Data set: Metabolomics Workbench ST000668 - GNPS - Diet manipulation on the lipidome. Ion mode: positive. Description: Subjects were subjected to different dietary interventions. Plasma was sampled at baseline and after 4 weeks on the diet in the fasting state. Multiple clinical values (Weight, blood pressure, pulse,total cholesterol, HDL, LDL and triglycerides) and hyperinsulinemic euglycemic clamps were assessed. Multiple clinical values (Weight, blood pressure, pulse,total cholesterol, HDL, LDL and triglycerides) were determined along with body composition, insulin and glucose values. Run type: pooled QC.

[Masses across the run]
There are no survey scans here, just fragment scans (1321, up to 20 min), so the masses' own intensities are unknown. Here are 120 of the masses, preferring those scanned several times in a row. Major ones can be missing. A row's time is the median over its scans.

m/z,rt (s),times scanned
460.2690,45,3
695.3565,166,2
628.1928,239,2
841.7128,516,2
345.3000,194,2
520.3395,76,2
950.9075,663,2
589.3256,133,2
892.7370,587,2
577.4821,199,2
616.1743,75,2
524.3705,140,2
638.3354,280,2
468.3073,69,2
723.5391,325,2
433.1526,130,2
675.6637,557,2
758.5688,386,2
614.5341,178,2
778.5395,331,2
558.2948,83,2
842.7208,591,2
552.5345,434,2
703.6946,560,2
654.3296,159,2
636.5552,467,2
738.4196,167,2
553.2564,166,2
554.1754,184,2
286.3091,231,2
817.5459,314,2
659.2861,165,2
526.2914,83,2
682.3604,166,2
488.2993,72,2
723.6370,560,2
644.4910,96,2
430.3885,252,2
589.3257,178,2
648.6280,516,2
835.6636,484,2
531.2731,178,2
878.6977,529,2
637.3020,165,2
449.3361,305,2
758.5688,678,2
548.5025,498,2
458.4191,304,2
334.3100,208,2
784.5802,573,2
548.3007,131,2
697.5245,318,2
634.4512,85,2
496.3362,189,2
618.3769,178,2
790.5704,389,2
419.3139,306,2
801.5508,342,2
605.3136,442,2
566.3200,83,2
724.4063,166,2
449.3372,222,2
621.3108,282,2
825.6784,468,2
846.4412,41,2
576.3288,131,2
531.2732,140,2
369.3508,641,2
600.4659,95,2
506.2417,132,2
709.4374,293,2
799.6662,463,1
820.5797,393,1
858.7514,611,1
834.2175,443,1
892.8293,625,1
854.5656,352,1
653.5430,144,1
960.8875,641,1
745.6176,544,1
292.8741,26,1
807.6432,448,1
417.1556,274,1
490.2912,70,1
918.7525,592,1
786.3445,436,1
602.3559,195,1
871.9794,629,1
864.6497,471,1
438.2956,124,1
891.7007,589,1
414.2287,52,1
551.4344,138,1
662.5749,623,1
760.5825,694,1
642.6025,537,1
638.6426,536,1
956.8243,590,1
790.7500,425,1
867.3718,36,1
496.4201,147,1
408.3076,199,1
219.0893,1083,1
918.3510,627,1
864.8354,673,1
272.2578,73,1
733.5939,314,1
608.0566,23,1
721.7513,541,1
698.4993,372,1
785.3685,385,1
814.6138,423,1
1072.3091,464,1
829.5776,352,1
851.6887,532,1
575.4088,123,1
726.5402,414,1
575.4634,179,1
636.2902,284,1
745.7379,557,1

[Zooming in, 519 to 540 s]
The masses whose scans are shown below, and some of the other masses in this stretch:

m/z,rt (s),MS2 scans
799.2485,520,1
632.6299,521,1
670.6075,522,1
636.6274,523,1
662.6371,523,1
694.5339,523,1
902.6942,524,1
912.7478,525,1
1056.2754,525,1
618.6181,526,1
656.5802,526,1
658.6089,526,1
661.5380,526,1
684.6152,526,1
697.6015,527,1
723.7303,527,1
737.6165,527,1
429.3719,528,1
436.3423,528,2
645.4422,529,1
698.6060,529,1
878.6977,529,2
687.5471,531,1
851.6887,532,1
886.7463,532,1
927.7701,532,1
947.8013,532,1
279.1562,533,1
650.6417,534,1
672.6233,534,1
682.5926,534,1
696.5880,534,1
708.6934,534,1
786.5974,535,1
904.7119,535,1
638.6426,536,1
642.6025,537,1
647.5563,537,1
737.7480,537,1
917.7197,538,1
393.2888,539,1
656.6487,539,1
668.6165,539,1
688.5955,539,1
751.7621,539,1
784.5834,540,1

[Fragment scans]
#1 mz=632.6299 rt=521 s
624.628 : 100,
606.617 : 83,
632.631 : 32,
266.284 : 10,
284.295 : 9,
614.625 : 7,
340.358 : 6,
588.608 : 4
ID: Ion formula probably C42H82NO2+.

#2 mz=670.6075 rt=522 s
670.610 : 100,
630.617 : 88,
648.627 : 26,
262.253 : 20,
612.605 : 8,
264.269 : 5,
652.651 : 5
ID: A weak lead: Cer 42:2;O2, C42H81NO3, [M+Na]+.
Peak assignments: 262.253 C18H32N+; 264.269 C18H34N+; 670.610 C42H81NNaO3+ precursor

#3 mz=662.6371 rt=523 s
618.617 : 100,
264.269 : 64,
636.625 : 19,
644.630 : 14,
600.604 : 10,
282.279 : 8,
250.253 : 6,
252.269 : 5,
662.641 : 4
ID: Ion formula probably C43H84NO3+.
Peak assignments: 250.253 C17H32N+; 252.269 C17H34N+; 264.269 C18H34N+; 282.279 C18H36NO+; 600.604 C41H78NO+; 618.617 C41H80NO2+; 636.625 C41H82NO3+; 644.630 C43H82NO2+; 662.641 C43H84NO3+ precursor

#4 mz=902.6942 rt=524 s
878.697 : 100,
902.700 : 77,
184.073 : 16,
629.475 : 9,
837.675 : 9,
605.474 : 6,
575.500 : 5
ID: Ion formula probably C54H97NO7P+.

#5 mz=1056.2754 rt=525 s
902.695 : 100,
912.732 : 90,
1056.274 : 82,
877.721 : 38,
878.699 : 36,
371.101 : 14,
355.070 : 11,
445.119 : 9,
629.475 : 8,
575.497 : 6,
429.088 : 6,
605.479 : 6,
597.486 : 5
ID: Reads as siloxane background ion. A better scan would help confirm this.

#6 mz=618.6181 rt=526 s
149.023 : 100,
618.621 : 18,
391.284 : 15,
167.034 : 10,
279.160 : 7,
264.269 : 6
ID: Ion formula probably C41H80NO2+. Some main peaks are unassigned, so the spectrum may be mixed.

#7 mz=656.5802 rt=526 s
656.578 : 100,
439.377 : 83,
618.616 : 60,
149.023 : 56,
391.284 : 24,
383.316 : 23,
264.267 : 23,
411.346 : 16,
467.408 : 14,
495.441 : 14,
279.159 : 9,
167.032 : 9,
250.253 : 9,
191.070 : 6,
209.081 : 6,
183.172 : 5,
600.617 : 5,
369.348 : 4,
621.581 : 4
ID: Ion formula C39H78NO6+; adduct and structure open.
Peak assignments: 149.023 C8H5O3+; 191.070 C11H11O3+; 209.081 C11H13O4+; 250.253 C17H32N+; 264.267 C18H34N+; 279.159 C16H23O4+; 383.316 C23H43O4+; 411.346 C25H47O4+; 439.377 C27H51O4+; 467.408 C29H55O4+; 495.441 C31H59O4+; 656.578 C39H78NO6+ precursor

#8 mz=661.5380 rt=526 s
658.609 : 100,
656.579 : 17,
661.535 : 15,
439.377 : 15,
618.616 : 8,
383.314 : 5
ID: Ion formula C39H74NaO6+; adduct and structure open. Another ion of the same compound would help confirm this. Some main peaks are unassigned, so the spectrum may be mixed.

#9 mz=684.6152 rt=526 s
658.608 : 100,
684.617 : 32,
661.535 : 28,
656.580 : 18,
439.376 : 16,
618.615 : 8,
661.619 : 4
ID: Ion formula probably C41H82NO6+.
Peak assignments: 439.376 C27H51O4+; 656.580 C39H78NO6+; 684.617 C41H82NO6+ precursor

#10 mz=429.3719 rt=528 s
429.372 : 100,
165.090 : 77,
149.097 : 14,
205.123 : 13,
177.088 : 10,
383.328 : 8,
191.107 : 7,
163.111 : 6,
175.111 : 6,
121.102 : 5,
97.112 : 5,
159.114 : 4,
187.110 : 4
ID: Ion formula C29H49O2+; adduct and structure open.
Structure candidates for C29H48O2 [M+H]+, most likely first: Cc1c(C)c2c(c(C)c1O)CCC(C)(C=CCC(C)CCCC(C)CCCC(C)C)O2: 0.26; other: 0.74
Peak assignments: 121.102 C9H13+; 149.097 C10H13O+; 163.111 C11H15O+; 165.090 C10H13O2+; 175.111 C12H15O+; 187.110 C13H15O+; 191.107 C12H15O2+; 205.123 C13H17O2+; 383.328 C27H43O+; 429.372 C29H49O2+ precursor

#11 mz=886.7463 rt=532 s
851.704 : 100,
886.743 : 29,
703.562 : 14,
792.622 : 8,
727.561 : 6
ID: Ion formula C55H100NO7+; adduct and structure open.

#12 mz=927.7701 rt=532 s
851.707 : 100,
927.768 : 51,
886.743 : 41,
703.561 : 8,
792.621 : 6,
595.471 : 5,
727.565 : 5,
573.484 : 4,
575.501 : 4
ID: Ion formula probably C57H103N2O7+. Another ion of the same compound would help confirm this.
Peak assignments: 703.561 C42H75N2O6+; 727.565 C44H75N2O6+; 851.707 C55H95O6+; 886.743 C55H100NO7+; 927.768 C57H103N2O7+ precursor

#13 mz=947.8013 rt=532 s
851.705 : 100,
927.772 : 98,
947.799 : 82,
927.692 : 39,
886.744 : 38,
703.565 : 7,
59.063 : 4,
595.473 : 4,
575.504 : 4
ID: Ion formula probably C60H108NaO6+.

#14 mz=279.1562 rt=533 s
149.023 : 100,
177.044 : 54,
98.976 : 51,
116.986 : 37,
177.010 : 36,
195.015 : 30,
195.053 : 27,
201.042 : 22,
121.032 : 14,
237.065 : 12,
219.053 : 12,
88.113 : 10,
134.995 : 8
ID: Ion formula probably C16H23O4+. A better scan would help confirm this. Some main peaks are unassigned, so the spectrum may be mixed.

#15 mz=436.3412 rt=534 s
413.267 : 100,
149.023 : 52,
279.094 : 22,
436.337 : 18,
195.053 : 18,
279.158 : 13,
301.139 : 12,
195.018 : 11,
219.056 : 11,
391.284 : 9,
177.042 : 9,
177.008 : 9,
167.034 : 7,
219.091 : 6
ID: Ion formula C26H46NO4+; adduct and structure open. A better scan would help confirm this. Some main peaks are unassigned, so the spectrum may be mixed.

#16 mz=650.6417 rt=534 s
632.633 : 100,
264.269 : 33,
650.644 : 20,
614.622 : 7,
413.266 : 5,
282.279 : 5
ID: Level 3: Cer 18:1;O2/24:0 | C42H83NO3 | [M+H]+.
Peak assignments: 264.269 C18H34N+; 282.279 C18H36NO+; 614.622 C42H80NO+; 632.633 C42H82NO2+; 650.644 C42H84NO3+ precursor

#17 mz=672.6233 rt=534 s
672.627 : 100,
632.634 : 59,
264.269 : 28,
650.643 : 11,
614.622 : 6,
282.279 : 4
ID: Elutes with scan 16, and together they fit one molecule, C42H83NO3, as [M+H]+ there and [M+Na]+ here. So this ion is probably C42H83NNaO3+.
Peak assignments: 264.269 C18H34N+; 282.279 C18H36NO+; 672.627 C42H83NNaO3+ precursor

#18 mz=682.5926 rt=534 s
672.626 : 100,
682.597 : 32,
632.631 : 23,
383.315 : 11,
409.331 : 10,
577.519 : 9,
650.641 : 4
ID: Ion formula C41H80NO6+; adduct and structure open. Some main peaks are unassigned, so the spectrum may be mixed.

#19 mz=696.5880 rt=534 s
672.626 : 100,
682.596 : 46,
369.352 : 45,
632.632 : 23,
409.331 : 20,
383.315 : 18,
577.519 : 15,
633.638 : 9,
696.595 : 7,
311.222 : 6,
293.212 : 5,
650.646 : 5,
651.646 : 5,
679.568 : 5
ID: Ion formula probably C45H78NO4+. A better scan would help confirm this.

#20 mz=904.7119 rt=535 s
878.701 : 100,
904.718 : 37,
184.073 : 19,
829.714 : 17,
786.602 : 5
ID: A weak lead: PC O-46:6, C54H98NO7P, [M+H]+. A better scan would help confirm this.
Peak assignments: 184.073 C5H15NO4P+; 878.701 C52H97NO7P+; 904.718 C54H99NO7P+ precursor

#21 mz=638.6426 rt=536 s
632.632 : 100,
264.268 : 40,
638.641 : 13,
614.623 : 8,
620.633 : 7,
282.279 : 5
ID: Ion formula C41H84NO3+; adduct and structure open. Some main peaks are unassigned, so the spectrum may be mixed.

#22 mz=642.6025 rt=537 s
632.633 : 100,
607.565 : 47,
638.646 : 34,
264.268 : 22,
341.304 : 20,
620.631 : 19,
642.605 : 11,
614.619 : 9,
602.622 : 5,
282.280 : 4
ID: Ion formula C39H80NO5+; adduct and structure open. Some main peaks are unassigned, so the spectrum may be mixed.

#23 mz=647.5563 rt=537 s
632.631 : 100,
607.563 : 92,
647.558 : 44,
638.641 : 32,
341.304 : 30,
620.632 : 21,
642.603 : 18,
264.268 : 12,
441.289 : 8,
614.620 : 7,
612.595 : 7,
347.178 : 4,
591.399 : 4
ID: Ion formula C39H76NaO5+; adduct and structure open. Another ion of the same compound would help confirm this.

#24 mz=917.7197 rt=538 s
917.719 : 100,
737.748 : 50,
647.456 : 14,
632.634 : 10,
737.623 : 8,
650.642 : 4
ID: Ion formula probably C57H98NaO7+. Another ion of the same compound would help confirm this.

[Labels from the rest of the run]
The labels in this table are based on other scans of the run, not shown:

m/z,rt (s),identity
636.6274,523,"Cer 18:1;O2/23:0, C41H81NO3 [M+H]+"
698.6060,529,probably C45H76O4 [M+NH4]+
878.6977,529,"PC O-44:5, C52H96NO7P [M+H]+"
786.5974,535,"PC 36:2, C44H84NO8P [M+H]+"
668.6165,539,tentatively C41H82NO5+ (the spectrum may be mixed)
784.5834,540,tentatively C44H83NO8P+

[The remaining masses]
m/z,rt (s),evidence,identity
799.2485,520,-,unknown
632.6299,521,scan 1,tentatively C42H82NO2+
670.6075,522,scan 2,"tentatively Cer 42:2;O2, C42H81NO3 [M+Na]+"
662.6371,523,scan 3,tentatively C43H84NO3+
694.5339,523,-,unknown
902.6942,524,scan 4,tentatively C54H97NO7P+
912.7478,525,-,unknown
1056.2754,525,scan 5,probably a siloxane background ion
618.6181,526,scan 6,tentatively C41H80NO2+ (the spectrum may be mixed)
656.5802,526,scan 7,C39H78NO6+
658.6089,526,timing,probably [M+Na]+ of the molecule that gives 636.6274 (Cer 18:1;O2/23:0)
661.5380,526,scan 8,probably C39H74NaO6+ (the spectrum may be mixed)
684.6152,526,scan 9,tentatively C41H82NO6+
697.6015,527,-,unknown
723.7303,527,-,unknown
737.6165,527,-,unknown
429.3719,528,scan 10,C29H49O2+
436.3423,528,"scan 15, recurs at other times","probably C26H46NO4+ (the spectrum may be mixed) (perhaps background, or a peak's tail)"
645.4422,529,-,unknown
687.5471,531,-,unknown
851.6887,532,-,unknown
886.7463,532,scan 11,probably C55H100NO7+
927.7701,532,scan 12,tentatively C57H103N2O7+
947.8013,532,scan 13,tentatively C60H108NaO6+
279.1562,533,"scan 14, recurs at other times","tentatively C16H23O4+ (the spectrum may be mixed) (perhaps background, or a peak's tail)"
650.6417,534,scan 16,"Cer 18:1;O2/24:0, C42H83NO3 [M+H]+"
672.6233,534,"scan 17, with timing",probably [M+Na]+ of the molecule that gives 650.6417 (Cer 18:1;O2/24:0)
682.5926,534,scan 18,probably C41H80NO6+ (the spectrum may be mixed)
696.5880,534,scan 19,tentatively C45H78NO4+
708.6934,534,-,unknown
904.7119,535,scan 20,"tentatively PC O-46:6, C54H98NO7P [M+H]+"
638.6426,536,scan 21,probably C41H84NO3+ (the spectrum may be mixed)
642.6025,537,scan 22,probably C39H80NO5+ (the spectrum may be mixed)
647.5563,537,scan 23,probably C39H76NaO5+
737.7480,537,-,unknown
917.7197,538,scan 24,tentatively C57H98NaO7+
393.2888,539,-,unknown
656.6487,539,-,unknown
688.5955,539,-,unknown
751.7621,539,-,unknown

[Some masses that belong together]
- At 523 s, 2 masses probably come from one molecule, Cer 18:1;O2/23:0 (C41H81NO3): 636.6274 [M+H]+ and 658.6089 [M+Na]+.
- At 534 s, 2 masses probably come from one molecule, Cer 18:1;O2/24:0 (C42H83NO3): 650.6417 [M+H]+ and 672.6233 [M+Na]+.